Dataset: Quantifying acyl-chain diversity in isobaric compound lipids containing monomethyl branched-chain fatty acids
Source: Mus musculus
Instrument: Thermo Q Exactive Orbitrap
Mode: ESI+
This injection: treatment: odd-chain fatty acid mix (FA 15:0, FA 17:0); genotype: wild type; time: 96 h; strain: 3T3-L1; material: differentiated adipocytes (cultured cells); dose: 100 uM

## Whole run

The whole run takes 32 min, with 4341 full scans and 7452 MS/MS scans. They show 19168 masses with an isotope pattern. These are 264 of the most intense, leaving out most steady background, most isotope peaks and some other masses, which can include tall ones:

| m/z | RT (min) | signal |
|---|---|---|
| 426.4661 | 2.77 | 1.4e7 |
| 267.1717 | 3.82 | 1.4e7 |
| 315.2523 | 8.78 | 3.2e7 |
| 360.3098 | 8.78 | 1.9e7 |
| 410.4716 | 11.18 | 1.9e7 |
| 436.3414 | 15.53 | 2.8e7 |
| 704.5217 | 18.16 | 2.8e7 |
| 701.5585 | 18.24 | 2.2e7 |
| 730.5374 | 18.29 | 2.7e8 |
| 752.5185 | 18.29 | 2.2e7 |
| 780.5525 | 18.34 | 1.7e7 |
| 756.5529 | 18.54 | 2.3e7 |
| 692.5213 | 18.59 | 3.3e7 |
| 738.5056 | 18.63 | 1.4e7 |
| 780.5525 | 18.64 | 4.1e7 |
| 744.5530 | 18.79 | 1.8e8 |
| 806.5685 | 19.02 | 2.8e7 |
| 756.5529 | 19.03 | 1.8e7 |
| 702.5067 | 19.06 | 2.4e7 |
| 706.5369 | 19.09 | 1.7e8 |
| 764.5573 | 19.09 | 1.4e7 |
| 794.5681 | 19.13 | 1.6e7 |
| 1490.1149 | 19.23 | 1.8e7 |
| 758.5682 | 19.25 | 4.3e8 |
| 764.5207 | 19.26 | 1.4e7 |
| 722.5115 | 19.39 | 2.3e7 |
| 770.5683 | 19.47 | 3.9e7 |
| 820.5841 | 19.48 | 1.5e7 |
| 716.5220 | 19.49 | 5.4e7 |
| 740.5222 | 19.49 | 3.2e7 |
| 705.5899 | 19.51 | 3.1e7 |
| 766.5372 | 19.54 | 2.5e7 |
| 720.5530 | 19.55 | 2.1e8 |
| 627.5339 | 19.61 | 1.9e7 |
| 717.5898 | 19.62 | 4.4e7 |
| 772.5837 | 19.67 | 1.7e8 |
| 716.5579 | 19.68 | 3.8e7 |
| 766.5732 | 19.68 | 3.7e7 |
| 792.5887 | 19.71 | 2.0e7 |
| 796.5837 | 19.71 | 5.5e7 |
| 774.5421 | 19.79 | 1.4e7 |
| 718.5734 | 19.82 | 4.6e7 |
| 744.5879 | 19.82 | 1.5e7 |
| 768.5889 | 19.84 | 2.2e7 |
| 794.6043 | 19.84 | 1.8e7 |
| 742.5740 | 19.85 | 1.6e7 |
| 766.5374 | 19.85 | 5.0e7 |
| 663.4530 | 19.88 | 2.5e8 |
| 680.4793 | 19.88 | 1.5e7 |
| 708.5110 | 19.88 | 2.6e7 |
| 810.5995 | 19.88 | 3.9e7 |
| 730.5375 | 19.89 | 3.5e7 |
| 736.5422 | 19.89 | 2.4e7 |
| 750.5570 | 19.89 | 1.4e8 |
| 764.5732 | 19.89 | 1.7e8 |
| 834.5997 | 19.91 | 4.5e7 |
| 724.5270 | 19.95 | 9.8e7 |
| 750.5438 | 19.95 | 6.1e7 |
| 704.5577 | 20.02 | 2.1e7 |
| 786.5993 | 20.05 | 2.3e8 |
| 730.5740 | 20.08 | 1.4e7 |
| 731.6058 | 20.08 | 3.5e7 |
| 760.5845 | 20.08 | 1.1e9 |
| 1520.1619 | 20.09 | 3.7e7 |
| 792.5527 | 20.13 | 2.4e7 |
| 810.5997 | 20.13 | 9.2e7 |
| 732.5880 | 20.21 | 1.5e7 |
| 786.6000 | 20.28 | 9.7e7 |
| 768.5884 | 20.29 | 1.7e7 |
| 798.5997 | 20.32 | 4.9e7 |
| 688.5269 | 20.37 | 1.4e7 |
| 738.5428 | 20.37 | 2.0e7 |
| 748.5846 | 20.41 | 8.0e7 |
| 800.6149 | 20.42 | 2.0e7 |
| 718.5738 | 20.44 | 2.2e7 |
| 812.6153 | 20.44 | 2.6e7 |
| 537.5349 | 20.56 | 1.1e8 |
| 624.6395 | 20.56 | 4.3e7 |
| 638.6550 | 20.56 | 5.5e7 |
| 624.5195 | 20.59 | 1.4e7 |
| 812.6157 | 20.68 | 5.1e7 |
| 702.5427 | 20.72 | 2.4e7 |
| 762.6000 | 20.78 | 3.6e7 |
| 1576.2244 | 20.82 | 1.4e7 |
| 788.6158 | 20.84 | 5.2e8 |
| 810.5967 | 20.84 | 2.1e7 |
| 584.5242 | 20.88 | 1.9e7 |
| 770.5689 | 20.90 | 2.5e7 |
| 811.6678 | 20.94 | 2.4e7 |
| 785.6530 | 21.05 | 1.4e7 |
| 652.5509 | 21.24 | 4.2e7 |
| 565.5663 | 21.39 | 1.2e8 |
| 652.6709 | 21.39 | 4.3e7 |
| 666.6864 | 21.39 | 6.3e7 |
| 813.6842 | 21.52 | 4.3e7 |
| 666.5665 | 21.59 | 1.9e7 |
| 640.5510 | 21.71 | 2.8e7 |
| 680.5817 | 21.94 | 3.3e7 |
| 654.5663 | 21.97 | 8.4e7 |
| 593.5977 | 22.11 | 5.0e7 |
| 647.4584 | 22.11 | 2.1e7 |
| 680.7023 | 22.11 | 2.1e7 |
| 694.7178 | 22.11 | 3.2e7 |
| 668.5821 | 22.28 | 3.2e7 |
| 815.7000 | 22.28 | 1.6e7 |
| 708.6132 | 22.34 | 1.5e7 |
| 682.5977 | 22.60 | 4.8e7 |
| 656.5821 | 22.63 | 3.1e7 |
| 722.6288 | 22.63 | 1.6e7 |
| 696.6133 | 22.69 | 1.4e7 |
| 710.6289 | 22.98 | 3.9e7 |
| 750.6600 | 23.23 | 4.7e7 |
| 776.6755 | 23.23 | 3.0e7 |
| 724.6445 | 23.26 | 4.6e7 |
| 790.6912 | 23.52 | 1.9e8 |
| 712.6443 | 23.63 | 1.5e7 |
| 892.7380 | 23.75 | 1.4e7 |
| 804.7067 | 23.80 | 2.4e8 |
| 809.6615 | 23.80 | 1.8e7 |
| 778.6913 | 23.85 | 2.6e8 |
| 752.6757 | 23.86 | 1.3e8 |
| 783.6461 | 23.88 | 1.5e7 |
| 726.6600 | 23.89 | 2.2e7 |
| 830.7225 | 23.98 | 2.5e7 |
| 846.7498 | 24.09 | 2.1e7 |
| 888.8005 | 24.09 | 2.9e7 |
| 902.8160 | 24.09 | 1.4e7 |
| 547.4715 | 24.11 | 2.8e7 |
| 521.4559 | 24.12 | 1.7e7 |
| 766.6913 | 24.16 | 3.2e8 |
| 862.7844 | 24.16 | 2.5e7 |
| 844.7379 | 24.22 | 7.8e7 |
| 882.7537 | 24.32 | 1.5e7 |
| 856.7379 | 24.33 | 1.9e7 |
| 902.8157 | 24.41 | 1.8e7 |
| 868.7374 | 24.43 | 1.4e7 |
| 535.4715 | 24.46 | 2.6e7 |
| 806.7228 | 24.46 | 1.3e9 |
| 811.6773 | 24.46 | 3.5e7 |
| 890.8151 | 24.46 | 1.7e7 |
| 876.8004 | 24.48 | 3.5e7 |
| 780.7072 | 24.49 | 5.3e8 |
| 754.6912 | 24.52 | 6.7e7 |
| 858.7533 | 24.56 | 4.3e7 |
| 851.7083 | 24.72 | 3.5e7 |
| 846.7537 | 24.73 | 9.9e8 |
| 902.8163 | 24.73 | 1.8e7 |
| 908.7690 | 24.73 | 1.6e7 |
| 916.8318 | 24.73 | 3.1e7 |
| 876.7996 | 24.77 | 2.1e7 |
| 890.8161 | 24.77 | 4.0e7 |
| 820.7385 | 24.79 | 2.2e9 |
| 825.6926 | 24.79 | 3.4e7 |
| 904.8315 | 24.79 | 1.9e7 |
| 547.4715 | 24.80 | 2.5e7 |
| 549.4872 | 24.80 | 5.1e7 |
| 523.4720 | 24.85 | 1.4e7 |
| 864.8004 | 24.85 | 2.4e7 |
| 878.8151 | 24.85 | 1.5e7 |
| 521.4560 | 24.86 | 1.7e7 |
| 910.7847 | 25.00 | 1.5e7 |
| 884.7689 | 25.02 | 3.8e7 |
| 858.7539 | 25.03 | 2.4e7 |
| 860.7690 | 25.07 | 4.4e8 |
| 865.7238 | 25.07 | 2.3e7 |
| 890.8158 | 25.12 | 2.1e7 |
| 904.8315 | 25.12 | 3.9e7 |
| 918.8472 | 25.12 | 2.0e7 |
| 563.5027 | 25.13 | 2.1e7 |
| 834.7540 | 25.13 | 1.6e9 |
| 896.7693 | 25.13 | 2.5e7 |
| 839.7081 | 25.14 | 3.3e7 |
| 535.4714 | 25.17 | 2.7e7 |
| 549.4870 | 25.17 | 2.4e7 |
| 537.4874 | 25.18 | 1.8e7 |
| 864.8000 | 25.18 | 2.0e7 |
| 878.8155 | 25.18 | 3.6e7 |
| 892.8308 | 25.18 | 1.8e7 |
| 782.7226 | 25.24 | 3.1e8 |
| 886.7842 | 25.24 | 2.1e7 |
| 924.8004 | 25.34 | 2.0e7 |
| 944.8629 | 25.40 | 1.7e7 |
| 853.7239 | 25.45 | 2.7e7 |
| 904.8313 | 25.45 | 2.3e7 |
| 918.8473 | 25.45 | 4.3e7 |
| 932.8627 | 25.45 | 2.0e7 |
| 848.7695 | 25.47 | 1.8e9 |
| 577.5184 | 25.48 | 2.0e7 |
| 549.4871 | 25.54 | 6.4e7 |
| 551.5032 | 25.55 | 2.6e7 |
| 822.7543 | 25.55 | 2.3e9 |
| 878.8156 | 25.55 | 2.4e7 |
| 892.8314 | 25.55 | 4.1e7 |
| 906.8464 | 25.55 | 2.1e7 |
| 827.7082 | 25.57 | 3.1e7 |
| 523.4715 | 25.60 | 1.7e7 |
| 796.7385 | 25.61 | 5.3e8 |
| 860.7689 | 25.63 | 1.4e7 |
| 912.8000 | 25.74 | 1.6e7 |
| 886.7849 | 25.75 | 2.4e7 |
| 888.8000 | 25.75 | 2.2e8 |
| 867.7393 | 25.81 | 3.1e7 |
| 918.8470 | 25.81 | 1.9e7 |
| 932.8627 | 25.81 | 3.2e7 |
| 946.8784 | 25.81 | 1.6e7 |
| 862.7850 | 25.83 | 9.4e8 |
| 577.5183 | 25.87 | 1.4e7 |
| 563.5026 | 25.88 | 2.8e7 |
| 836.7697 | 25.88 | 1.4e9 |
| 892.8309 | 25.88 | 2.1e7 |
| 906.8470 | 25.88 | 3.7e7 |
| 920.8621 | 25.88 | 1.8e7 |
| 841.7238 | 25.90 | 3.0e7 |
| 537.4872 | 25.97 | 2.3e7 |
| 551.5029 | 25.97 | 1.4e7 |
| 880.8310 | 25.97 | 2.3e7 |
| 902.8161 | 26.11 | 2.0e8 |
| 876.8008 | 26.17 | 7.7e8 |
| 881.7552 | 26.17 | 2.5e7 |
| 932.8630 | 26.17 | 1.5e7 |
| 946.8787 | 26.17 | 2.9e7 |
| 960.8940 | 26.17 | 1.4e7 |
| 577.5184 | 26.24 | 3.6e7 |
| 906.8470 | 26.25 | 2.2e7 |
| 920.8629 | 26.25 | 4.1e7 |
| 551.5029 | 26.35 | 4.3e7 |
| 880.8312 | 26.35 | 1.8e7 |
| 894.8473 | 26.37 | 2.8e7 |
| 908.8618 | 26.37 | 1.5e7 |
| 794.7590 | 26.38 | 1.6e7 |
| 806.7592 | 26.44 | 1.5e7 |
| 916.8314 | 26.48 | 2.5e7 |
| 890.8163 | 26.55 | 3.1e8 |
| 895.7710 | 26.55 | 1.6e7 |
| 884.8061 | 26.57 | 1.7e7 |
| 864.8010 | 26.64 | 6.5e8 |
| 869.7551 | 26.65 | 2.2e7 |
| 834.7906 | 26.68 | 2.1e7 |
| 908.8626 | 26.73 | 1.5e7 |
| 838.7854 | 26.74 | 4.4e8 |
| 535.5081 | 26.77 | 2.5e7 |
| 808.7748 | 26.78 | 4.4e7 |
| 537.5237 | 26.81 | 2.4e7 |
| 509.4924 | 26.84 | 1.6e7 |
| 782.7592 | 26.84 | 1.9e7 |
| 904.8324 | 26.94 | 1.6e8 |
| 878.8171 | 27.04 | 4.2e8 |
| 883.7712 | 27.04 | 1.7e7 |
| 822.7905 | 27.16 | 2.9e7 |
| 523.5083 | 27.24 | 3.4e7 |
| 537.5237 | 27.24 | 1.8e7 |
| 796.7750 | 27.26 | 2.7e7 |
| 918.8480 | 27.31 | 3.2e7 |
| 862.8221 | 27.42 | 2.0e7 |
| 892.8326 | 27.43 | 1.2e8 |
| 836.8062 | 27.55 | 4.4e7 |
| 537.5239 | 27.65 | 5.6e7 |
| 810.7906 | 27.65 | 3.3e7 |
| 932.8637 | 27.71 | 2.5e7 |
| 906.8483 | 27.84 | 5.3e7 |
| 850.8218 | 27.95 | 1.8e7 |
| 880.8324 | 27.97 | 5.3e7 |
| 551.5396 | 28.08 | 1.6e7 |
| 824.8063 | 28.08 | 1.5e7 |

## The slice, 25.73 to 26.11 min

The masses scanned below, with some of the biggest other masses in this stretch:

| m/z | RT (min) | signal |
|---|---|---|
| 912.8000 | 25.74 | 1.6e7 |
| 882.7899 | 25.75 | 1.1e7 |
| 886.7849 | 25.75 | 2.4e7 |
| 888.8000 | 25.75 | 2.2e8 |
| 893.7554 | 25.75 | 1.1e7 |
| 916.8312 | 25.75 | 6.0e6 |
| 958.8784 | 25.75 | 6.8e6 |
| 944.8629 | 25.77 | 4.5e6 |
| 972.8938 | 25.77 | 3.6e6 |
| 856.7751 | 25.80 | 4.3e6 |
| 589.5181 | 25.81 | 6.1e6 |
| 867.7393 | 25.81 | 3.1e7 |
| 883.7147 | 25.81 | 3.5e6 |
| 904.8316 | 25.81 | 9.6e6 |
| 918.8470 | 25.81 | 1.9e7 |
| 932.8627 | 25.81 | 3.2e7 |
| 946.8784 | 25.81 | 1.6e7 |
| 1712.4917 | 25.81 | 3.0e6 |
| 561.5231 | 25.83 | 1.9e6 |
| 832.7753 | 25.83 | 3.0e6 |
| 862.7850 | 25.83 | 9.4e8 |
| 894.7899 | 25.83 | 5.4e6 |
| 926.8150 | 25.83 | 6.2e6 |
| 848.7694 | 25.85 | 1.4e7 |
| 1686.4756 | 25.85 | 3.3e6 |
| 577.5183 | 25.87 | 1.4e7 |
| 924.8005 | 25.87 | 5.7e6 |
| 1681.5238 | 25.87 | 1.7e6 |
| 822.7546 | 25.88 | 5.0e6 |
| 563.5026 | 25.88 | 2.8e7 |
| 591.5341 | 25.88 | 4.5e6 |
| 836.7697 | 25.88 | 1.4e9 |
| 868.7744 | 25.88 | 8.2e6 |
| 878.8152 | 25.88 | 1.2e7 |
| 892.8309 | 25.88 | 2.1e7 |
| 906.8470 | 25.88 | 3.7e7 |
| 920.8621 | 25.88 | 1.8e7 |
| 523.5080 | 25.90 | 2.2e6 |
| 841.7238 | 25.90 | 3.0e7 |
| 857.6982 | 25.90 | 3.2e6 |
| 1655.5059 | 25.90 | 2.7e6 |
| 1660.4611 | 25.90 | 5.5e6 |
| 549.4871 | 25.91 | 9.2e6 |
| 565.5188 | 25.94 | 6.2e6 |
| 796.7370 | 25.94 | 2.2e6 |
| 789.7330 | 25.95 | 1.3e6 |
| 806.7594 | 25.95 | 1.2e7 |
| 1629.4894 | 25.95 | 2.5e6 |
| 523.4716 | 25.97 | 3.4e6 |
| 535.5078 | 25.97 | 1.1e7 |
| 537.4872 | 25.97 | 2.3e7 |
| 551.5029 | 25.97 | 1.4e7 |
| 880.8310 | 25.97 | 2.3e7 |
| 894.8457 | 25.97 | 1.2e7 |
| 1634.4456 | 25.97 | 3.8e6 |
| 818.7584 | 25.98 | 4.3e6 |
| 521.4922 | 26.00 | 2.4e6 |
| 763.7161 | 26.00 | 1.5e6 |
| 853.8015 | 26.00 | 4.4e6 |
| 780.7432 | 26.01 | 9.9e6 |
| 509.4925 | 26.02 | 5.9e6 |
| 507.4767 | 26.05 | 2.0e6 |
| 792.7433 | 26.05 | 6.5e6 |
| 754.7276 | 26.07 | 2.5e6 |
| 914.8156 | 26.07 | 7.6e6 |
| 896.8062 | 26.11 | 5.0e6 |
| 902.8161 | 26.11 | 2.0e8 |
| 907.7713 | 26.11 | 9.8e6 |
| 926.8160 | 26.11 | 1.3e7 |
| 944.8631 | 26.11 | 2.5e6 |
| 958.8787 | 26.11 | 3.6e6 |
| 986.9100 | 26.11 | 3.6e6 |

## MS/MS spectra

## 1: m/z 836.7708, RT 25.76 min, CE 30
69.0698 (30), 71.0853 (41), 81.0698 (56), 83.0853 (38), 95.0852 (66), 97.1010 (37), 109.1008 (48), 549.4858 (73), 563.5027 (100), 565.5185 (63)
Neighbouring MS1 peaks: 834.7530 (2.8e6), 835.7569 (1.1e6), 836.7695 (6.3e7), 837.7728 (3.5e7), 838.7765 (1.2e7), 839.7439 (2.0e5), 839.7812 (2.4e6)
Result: Lipid: TG 49:1 (C52H98O6, [M+NH4]+). Only the total of carbons and double bonds is known.
Fragment ions:
  69.0698 = C5H9+
  71.0853 = C5H11+
  81.0698 = C6H9+
  83.0853 = C6H11+
  95.0852 = C7H11+
  97.1010 = C7H13+
  109.1008 = C8H13+
  549.4858 = C35H65O4+
  563.5027 = C36H67O4+
  565.5185 = C36H69O4+

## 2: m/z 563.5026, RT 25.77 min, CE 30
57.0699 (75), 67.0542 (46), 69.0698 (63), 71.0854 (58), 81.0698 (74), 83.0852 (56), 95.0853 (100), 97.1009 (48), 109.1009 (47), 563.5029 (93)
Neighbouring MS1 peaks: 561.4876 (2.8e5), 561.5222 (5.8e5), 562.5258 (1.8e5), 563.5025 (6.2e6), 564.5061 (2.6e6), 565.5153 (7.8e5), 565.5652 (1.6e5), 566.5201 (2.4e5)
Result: Appears at about the same time as scan 1, whose fragments include this mass, so it may be a piece formed before the scan. From this scan alone: Ion formula C36H67O4+; adduct and structure open. (p = 0.99). Likely class: Glycerolipids.
Fragment ions:
  57.0699 = C4H9+
  67.0542 = C5H7+
  69.0698 = C5H9+
  71.0854 = C5H11+
  81.0698 = C6H9+
  83.0852 = C6H11+
  95.0853 = C7H11+
  97.1009 = C7H13+
  109.1009 = C8H13+
  563.5029 = C36H67O4+ (precursor)

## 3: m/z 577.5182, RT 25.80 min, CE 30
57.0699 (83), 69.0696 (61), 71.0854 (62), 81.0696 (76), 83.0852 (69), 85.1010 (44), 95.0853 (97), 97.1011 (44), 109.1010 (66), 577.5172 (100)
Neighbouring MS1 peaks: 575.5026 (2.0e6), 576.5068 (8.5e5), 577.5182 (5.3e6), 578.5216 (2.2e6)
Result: Ion formula C37H69O4+; adduct and structure open. (p = 1.00). Likely class: Glycerolipids.
Fragment ions:
  57.0699 = C4H9+
  69.0696 = C5H9+
  71.0854 = C5H11+
  81.0696 = C6H9+
  83.0852 = C6H11+
  85.1010 = C6H13+
  95.0853 = C7H11+
  97.1011 = C7H13+
  109.1010 = C8H13+
  577.5172 = C37H69O4+ (precursor)

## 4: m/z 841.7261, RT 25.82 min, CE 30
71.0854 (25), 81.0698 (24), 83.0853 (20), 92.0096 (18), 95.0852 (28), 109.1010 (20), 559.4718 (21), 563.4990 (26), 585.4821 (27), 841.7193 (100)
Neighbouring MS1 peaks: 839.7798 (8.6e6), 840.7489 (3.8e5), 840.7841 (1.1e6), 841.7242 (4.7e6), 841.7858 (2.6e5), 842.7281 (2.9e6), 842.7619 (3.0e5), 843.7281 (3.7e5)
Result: Elutes with scan 1, and together they fit one molecule, C52H98O6, as [M+NH4]+ there and [M+Na]+ here. That would make the ion C52H98NaO6+.
Fragment ions:
  71.0854 = C5H11+
  81.0698 = C6H9+
  83.0853 = C6H11+
  95.0852 = C7H11+
  109.1010 = C8H13+
  559.4718 = C36H63O4+
  563.4990 = C34H68NaO4+
  585.4821 = C36H66NaO4+
  841.7193 = C52H98NaO6+ (precursor)

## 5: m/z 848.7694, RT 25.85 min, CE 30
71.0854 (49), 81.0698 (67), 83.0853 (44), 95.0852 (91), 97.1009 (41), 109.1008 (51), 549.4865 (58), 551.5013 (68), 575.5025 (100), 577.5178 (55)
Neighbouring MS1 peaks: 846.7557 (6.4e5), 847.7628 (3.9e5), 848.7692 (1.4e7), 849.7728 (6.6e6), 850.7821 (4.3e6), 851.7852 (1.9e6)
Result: [M+NH4]+ of TG 50:2, C53H98O6 (rule-based lipid annotation). Sum composition; the individual chains are not resolved.
Fragment ions:
  71.0854 = C5H11+
  81.0698 = C6H9+
  83.0853 = C6H11+
  95.0852 = C7H11+
  97.1009 = C7H13+
  109.1008 = C8H13+
  549.4865 = C35H65O4+
  551.5013 = C35H67O4+
  575.5025 = C37H67O4+
  577.5178 = C37H69O4+

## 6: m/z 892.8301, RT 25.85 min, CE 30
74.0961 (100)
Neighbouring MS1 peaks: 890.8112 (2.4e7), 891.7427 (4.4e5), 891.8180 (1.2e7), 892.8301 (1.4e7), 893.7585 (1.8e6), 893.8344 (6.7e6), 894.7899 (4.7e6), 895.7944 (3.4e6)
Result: Best ion formula, uncertain: C56H110NO6+. (p = 0.84) Likely class: Glycerolipids.

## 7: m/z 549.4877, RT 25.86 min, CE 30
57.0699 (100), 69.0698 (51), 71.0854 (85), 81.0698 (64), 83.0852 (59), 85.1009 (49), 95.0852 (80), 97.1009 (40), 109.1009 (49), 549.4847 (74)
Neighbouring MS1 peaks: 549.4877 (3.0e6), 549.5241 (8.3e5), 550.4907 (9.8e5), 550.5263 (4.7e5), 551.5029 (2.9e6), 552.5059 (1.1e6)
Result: Ion formula C35H65O4+; adduct and structure open. (p = 1.00). Likely class: Glycerolipids.
Fragment ions:
  57.0699 = C4H9+
  69.0698 = C5H9+
  71.0854 = C5H11+
  81.0698 = C6H9+
  83.0852 = C6H11+
  85.1009 = C6H13+
  95.0852 = C7H11+
  97.1009 = C7H13+
  109.1009 = C8H13+
  549.4847 = C35H65O4+ (precursor)

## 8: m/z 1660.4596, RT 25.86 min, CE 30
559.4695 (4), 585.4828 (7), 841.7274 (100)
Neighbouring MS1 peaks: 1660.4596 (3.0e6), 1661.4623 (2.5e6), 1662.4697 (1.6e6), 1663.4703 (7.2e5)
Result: Appears at about the same time as scan 1, and together they fit one molecule, C52H98O6, as [M+NH4]+ there and [2M+Na]+ here. So this ion is probably C104H196NaO12+.

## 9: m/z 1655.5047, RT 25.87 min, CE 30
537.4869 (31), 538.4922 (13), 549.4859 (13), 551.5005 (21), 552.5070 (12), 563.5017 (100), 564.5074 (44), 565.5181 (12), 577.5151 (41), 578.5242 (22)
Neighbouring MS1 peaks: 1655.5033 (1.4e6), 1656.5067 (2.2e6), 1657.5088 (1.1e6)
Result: Elutes with scan 1, and together they fit one molecule, C52H98O6, as [M+NH4]+ there and [2M+NH4]+ here. That would make the ion C104H200NO12+.

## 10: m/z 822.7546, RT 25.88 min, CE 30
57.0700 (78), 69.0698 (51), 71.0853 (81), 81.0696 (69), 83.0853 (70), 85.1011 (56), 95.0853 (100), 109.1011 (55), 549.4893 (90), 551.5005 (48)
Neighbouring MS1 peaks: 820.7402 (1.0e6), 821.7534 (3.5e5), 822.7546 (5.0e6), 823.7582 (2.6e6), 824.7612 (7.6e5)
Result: [M+NH4]+ of TG 48:1, C51H96O6 (rule-based lipid annotation). Only the total of carbons and double bonds is known.
Fragment ions:
  57.0700 = C4H9+
  69.0698 = C5H9+
  71.0853 = C5H11+
  81.0696 = C6H9+
  83.0853 = C6H11+
  85.1011 = C6H13+
  95.0853 = C7H11+
  109.1011 = C8H13+
  551.5005 = C35H67O4+

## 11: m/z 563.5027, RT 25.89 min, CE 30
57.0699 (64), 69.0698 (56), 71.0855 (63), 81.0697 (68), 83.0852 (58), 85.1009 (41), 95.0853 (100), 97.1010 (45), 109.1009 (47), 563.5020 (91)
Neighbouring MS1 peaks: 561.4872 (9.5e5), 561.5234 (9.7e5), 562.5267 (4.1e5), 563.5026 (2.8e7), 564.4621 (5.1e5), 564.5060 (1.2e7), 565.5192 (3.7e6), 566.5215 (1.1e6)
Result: Appears at about the same time as scan 1, whose fragments include this mass, so it may be a piece broken off in the ion source. Going by this scan only: Ion formula C36H67O4+; adduct and structure open. (p = 0.99). Likely class: Glycerolipids.
Fragment ions:
  57.0699 = C4H9+
  69.0698 = C5H9+
  71.0855 = C5H11+
  81.0697 = C6H9+
  83.0852 = C6H11+
  85.1009 = C6H13+
  95.0853 = C7H11+
  97.1010 = C7H13+
  109.1009 = C8H13+
  563.5020 = C36H67O4+ (precursor)

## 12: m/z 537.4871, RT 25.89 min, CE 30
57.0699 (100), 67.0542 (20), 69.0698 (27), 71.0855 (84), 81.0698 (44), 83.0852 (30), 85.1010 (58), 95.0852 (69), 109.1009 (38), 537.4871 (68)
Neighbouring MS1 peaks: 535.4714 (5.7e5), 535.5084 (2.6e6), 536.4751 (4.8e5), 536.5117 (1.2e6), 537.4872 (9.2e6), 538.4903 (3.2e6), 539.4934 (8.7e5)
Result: Ion formula C34H65O4+; adduct and structure open. (p = 1.00). Likely class: Glycerolipids.
Fragment ions:
  57.0699 = C4H9+
  67.0542 = C5H7+
  69.0698 = C5H9+
  71.0855 = C5H11+
  81.0698 = C6H9+
  83.0852 = C6H11+
  85.1010 = C6H13+
  95.0852 = C7H11+
  109.1009 = C8H13+
  537.4871 = C34H65O4+ (precursor)

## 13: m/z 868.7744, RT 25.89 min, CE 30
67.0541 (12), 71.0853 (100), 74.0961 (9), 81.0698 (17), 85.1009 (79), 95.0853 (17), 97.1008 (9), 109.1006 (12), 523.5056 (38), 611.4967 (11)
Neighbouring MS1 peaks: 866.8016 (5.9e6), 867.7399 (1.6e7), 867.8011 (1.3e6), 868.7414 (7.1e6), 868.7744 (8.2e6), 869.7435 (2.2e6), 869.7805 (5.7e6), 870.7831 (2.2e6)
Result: Best ion formula, uncertain: C56H102NO5+. This ion alone may not settle the call. (p = 0.77).
Fragment ions:
  67.0541 = C5H7+
  71.0853 = C5H11+
  74.0961 = C4H12N+
  81.0698 = C6H9+
  85.1009 = C6H13+
  95.0853 = C7H11+
  97.1008 = C7H13+
  109.1006 = C8H13+
  523.5056 = C34H67O3+

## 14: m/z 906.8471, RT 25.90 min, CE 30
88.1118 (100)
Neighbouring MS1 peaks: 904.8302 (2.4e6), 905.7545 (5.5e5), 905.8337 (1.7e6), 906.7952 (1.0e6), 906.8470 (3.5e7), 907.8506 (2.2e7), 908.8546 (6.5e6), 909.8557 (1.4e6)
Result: Best ion formula, uncertain: C57H112NO6+. A better scan would help confirm this. (p = 0.82)

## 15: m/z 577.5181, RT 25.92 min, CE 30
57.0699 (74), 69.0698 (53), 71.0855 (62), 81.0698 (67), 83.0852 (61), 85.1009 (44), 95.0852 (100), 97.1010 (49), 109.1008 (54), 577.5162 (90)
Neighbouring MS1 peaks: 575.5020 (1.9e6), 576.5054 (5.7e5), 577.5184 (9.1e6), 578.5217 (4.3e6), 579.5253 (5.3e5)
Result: Ion formula C37H69O4+; adduct and structure open. (p = 1.00). Likely class: Glycerolipids.
Fragment ions:
  57.0699 = C4H9+
  69.0698 = C5H9+
  71.0855 = C5H11+
  81.0698 = C6H9+
  83.0852 = C6H11+
  85.1009 = C6H13+
  95.0852 = C7H11+
  97.1010 = C7H13+
  109.1008 = C8H13+
  577.5162 = C37H69O4+ (precursor)

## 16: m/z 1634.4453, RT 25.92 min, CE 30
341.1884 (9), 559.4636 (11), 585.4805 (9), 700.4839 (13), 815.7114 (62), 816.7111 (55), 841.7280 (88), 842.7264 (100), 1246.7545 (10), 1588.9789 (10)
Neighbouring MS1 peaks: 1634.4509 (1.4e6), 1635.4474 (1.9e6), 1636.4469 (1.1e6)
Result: Best ion formula, uncertain: C104H193O12+. This ion alone may not settle the call. Much of the strong signal is not assigned to this ion.

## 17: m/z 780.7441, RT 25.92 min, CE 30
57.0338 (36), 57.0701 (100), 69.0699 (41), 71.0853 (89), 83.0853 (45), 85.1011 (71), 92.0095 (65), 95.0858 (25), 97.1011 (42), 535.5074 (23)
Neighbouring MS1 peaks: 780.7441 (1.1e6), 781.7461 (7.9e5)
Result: Likely formula C49H94O5 ([M+NH4]+, ion C49H98NO5+). (p = 0.93).
Fragment ions:
  57.0338 = C3H5O+
  57.0701 = C4H9+
  69.0699 = C5H9+
  71.0853 = C5H11+
  83.0853 = C6H11+
  85.1011 = C6H13+
  95.0858 = C7H11+
  97.1011 = C7H13+
  535.5074 = C35H67O3+

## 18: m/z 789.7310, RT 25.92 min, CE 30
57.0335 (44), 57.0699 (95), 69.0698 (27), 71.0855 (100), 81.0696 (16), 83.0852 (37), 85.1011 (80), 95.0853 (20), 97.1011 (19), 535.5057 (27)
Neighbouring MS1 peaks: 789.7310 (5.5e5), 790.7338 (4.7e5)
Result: Best ion formula, uncertain: C51H97O5+.
Fragment ions:
  57.0335 = C3H5O+
  57.0699 = C4H9+
  69.0698 = C5H9+
  71.0855 = C5H11+
  81.0696 = C6H9+
  83.0852 = C6H11+
  85.1011 = C6H13+
  95.0853 = C7H11+
  97.1011 = C7H13+
  535.5057 = C35H67O3+

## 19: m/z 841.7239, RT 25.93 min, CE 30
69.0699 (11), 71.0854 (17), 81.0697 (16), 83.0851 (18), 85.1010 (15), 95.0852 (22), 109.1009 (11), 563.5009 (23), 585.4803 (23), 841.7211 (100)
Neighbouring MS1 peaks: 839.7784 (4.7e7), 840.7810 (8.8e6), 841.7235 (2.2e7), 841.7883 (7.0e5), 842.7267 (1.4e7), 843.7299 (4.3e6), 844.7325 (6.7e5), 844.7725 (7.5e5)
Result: Comes out with scan 1, and together they fit one molecule, C52H98O6, as [M+NH4]+ there and [M+Na]+ here. That would make the ion C52H98NaO6+.
Fragment ions:
  69.0699 = C5H9+
  71.0854 = C5H11+
  81.0697 = C6H9+
  83.0851 = C6H11+
  85.1010 = C6H13+
  95.0852 = C7H11+
  109.1009 = C8H13+
  841.7211 = C52H98NaO6+ (precursor)

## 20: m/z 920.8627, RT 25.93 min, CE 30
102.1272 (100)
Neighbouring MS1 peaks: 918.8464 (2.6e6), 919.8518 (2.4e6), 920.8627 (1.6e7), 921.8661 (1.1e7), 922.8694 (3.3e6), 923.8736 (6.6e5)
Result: Best ion formula, uncertain: C58H114NO6+. (p = 0.78)

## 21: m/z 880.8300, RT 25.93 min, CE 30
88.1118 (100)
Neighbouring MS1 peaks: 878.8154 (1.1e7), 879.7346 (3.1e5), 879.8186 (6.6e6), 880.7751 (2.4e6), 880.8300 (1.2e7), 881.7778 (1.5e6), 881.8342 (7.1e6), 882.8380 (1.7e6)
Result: Best ion formula, uncertain: C55H110NO6+. (p = 0.84)

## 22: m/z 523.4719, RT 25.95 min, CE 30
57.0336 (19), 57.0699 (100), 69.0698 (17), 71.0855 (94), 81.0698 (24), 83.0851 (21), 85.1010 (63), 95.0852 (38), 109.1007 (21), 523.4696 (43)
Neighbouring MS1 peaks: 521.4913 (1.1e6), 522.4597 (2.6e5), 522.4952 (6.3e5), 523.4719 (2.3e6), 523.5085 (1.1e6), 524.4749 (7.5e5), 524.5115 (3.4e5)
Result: Ion formula C33H63O4+; adduct and structure open. (p = 1.00).
Fragment ions:
  57.0336 = C3H5O+
  57.0699 = C4H9+
  69.0698 = C5H9+
  71.0855 = C5H11+
  81.0698 = C6H9+
  83.0851 = C6H11+
  85.1010 = C6H13+
  95.0852 = C7H11+
  109.1007 = C8H13+
  523.4696 = C33H63O4+ (precursor)

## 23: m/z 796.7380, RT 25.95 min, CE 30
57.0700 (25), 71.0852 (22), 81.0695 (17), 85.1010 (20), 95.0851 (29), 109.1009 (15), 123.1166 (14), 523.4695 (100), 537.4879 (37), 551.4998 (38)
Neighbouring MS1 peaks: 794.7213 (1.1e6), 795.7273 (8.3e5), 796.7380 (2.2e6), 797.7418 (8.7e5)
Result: Level 3: TG 46:0 | C49H94O6 | [M+NH4]+.
Fragment ions:
  57.0700 = C4H9+
  71.0852 = C5H11+
  81.0695 = C6H9+
  85.1010 = C6H13+
  95.0851 = C7H11+
  109.1009 = C8H13+
  123.1166 = C9H15+
  523.4695 = C33H63O4+
  537.4879 = C34H65O4+

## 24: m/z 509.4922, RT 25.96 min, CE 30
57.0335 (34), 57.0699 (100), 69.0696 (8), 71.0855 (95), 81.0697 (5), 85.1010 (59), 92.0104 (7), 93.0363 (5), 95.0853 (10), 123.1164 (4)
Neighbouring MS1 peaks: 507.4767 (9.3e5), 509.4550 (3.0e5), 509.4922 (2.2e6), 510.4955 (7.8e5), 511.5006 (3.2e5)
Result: Best ion formula, uncertain: C33H65O3+. (p = 0.80).
Fragment ions:
  57.0335 = C3H5O+
  57.0699 = C4H9+
  69.0696 = C5H9+
  71.0855 = C5H11+
  81.0697 = C6H9+
  85.1010 = C6H13+
  95.0853 = C7H11+
  123.1164 = C9H15+

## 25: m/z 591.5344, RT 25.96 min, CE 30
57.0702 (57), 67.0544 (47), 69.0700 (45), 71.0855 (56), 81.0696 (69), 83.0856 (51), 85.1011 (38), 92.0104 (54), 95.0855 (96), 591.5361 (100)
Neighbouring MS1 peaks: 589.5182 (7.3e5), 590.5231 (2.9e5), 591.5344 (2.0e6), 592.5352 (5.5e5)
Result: Ion formula C38H71O4+; adduct and structure open. (p = 1.00).
Fragment ions:
  57.0702 = C4H9+
  67.0544 = C5H7+
  69.0700 = C5H9+
  71.0855 = C5H11+
  81.0696 = C6H9+
  83.0856 = C6H11+
  85.1011 = C6H13+
  95.0855 = C7H11+
  591.5361 = C38H71O4+ (precursor)

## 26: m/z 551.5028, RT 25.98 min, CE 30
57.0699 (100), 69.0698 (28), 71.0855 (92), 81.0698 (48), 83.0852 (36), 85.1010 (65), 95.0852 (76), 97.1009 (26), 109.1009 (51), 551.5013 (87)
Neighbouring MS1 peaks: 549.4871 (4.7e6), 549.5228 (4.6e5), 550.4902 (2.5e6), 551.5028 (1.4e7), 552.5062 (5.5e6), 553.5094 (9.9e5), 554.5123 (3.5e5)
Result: Ion formula C35H67O4+; adduct and structure open. (p = 1.00). Likely class: Glycerolipids.
Fragment ions:
  57.0699 = C4H9+
  69.0698 = C5H9+
  71.0855 = C5H11+
  81.0698 = C6H9+
  83.0852 = C6H11+
  85.1010 = C6H13+
  95.0852 = C7H11+
  97.1009 = C7H13+
  109.1009 = C8H13+
  551.5013 = C35H67O4+ (precursor)

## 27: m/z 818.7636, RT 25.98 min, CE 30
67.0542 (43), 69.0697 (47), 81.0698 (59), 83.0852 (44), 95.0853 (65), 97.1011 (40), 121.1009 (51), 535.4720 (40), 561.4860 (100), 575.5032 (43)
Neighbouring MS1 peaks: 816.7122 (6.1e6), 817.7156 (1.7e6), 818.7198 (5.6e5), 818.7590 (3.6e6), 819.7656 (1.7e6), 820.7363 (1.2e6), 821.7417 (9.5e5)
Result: Small ions: 121.1009 C9H13+, 97.1011 C7H13+, 95.0853 C7H11+, 83.0852 C6H11+, 81.0698 C6H9+, 69.0697 C5H9+, 67.0542 C5H7+. No formula scored well. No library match.

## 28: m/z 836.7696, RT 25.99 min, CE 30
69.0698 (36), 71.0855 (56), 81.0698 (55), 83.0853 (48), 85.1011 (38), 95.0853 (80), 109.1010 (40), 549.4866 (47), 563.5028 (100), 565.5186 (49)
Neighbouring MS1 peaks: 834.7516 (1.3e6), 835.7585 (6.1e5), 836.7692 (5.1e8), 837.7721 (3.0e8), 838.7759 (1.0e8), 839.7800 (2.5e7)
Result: Lipid: TG 49:1 (C52H98O6, [M+NH4]+). Only the total of carbons and double bonds is known.
Fragment ions:
  69.0698 = C5H9+
  71.0855 = C5H11+
  81.0698 = C6H9+
  83.0853 = C6H11+
  85.1011 = C6H13+
  95.0853 = C7H11+
  109.1010 = C8H13+
  549.4866 = C35H65O4+
  563.5028 = C36H67O4+
  565.5186 = C36H69O4+

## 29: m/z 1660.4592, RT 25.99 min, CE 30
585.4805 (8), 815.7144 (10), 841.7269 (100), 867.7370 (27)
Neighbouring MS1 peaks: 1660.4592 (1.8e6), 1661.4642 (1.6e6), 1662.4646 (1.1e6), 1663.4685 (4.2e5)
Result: This mass peaks at the same time as that of scan 1, and the two masses fit one molecule, C52H98O6, as [M+NH4]+ there and [2M+Na]+ here. The ion is then C104H196NaO12+.

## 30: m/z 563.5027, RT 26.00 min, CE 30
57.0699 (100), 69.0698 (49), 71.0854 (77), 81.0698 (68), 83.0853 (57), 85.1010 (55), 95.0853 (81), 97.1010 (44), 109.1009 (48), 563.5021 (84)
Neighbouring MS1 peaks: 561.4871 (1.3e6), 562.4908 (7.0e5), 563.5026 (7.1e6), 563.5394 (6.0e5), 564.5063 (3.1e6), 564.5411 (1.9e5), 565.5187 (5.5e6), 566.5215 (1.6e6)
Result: This mass peaks at the same time as that of scan 1, whose fragments include this mass, so it may be a piece broken off in the ion source. From this scan alone: Ion formula C36H67O4+; adduct and structure open. (p = 0.99).
Fragment ions:
  57.0699 = C4H9+
  69.0698 = C5H9+
  71.0854 = C5H11+
  81.0698 = C6H9+
  83.0853 = C6H11+
  85.1010 = C6H13+
  95.0853 = C7H11+
  97.1010 = C7H13+
  109.1009 = C8H13+
  563.5021 = C36H67O4+ (precursor)

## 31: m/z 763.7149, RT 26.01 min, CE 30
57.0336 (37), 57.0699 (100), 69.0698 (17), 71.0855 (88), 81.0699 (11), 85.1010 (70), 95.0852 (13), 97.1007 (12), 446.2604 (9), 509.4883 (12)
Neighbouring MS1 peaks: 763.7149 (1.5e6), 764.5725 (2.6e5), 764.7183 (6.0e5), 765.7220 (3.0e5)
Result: Appears at about the same time as scan 17, and the two masses fit one molecule, C49H94O5, as [M+NH4]+ there and [M+H]+ here. From this scan alone: Small ions: 97.1007 C7H13+, 95.0852 C7H11+, 85.1010 C6H13+, 81.0699 C6H9+, 71.0855 C5H11+, 69.0698 C5H9+, 57.0699 C4H9+, 57.0336 C3H5O+. No formula scored well. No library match.

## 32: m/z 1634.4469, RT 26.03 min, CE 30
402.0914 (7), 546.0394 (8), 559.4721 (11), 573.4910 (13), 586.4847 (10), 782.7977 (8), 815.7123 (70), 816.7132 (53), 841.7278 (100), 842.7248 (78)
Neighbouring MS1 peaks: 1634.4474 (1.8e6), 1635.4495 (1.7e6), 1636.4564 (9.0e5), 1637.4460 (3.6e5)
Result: Best ion formula, uncertain: C104H193O12+. This ion alone may not settle the call. Much of the strong signal is not assigned to this ion.

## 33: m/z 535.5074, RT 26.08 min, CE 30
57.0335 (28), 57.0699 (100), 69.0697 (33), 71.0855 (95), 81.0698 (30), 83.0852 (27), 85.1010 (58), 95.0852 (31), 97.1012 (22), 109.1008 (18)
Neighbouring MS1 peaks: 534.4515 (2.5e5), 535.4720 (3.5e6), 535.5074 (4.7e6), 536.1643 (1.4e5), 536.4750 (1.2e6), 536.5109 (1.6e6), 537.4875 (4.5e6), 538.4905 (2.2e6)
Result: Comes out with scan 17, which has this ion among its fragments, so it may be a piece broken off in the ion source. Going by this scan only: Candidate ion formulas, none certain: C35H67O3+ 0.90. If C35H67O3+: assigned ions: 109.1008 C8H13+, 97.1012 C7H13+, 95.0852 C7H11+, 85.1010 C6H13+, 83.0852 C6H11+, 81.0698 C6H9+, 71.0855 C5H11+, 69.0697 C5H9+, 57.0699 C4H9+, 57.0335 C3H5O+. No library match.

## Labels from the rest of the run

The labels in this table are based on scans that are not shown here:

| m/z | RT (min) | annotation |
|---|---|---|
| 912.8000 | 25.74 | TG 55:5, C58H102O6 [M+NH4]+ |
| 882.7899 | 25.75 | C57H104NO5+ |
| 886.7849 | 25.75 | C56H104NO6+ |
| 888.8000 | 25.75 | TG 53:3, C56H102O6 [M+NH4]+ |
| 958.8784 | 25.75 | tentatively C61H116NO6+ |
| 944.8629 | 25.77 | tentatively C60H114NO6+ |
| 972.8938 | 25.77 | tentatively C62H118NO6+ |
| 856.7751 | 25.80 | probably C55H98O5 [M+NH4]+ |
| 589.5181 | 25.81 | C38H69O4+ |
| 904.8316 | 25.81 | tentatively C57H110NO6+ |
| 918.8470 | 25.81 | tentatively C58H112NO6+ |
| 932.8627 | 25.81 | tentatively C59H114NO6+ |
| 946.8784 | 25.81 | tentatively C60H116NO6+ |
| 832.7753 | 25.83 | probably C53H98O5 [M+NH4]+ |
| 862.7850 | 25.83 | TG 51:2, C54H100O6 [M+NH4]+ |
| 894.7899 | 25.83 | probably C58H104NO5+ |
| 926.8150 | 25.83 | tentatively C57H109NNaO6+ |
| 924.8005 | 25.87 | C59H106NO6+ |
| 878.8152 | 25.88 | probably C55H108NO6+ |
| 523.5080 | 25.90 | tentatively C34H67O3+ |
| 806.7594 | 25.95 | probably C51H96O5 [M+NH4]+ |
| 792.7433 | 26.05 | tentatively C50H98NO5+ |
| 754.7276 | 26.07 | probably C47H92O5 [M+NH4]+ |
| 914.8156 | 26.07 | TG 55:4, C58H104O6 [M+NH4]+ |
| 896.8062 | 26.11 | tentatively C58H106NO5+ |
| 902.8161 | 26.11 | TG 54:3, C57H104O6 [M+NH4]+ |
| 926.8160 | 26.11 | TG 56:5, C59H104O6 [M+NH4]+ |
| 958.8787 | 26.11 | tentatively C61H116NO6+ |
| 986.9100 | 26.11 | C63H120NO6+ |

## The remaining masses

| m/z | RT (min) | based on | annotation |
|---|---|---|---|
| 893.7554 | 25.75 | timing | probably [M+Na]+ of the molecule that gives 888.8000 (TG 53:3) |
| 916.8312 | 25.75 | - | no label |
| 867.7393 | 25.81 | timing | probably [M+Na]+ of the molecule that gives 862.7850 (TG 51:2) |
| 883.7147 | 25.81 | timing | probably [M+K]+ of the molecule that gives 862.7850 (TG 51:2) |
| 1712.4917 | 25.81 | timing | probably [2M+Na]+ of the molecule that gives 862.7850 (TG 51:2) |
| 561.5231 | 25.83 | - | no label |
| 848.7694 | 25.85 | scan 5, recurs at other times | TG 50:2, C53H98O6 [M+NH4]+ (perhaps background, or a peak's tail) |
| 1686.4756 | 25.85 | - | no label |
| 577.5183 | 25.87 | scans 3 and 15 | C37H69O4+ |
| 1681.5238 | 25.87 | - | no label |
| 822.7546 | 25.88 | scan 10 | TG 48:1, C51H96O6 [M+NH4]+ |
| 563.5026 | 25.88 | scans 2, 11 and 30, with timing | C36H67O4+, probably an in-source fragment of the molecule that gives 836.7697 (TG 49:1) |
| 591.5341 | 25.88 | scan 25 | C38H71O4+ |
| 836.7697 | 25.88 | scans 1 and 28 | TG 49:1, C52H98O6 [M+NH4]+ |
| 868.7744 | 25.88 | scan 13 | tentatively C56H102NO5+ |
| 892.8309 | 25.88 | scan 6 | tentatively C56H110NO6+ |
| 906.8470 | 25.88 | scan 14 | tentatively C57H112NO6+ |
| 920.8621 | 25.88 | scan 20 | tentatively C58H114NO6+ |
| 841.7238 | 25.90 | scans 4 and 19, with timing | probably [M+Na]+ of the molecule that gives 836.7697 (TG 49:1) |
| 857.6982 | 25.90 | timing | probably [M+K]+ of the molecule that gives 836.7697 (TG 49:1) |
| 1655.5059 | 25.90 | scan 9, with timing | probably [2M+NH4]+ of the molecule that gives 836.7697 (TG 49:1) |
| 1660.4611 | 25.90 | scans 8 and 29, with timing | probably [2M+Na]+ of the molecule that gives 836.7697 (TG 49:1) |
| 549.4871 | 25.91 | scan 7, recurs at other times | C35H65O4+ (perhaps background, or a peak's tail) |
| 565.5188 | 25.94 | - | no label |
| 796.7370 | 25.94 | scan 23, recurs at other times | TG 46:0, C49H94O6 [M+NH4]+ (perhaps background, or a peak's tail) |
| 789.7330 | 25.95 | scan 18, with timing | probably [M+H]+ of the molecule that gives 806.7594 (C51H96O5) |
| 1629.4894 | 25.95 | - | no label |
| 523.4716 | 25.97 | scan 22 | C33H63O4+ |
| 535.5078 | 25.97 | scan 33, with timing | probably an in-source fragment of the molecule that gives 780.7432 (C49H94O5) |
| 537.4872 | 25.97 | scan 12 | C34H65O4+ |
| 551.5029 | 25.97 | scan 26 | C35H67O4+ |
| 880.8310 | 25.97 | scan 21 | tentatively C55H110NO6+ |
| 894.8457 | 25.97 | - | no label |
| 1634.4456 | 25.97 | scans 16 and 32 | tentatively C104H193O12+ (the spectrum may be mixed) |
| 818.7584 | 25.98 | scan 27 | no label |
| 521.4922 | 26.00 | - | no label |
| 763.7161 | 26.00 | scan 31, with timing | probably [M+H]+ of the molecule that gives 780.7432 (C49H94O5) |
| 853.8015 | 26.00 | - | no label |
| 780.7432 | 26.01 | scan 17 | probably C49H94O5 [M+NH4]+ |
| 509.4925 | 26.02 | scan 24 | tentatively C33H65O3+ |
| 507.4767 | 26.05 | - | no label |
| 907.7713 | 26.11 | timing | probably [M+Na]+ of the molecule that gives 902.8161 (TG 54:3) |
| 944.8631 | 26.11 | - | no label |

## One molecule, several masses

- At 25.75 min, 2 masses probably come from one molecule, TG 53:3 (C56H102O6): 888.8000 [M+NH4]+ and 893.7554 [M+Na]+.
- At 25.83 min, 4 masses probably come from one molecule, TG 51:2 (C54H100O6): 862.7850 [M+NH4]+, 867.7393 [M+Na]+, 883.7147 [M+K]+ and 1712.4917 [2M+Na]+.
- At 25.88 min, 6 masses probably come from one molecule, TG 49:1 (C52H98O6): 836.7697 [M+NH4]+, 841.7238 [M+Na]+, 857.6982 [M+K]+, 1660.4611 [2M+Na]+, 1655.5059 [2M+NH4]+ and 563.5026 fragment.
- At 25.95 min, 2 masses probably come from one molecule, C51H96O5: 806.7594 [M+NH4]+ and 789.7330 [M+H]+.
- At 26.01 min, 3 masses probably come from one molecule, C49H94O5: 780.7432 [M+NH4]+, 763.7161 [M+H]+ and 535.5078 fragment.
- At 26.11 min, 2 masses probably come from one molecule, TG 54:3 (C57H104O6): 902.8161 [M+NH4]+ and 907.7713 [M+Na]+.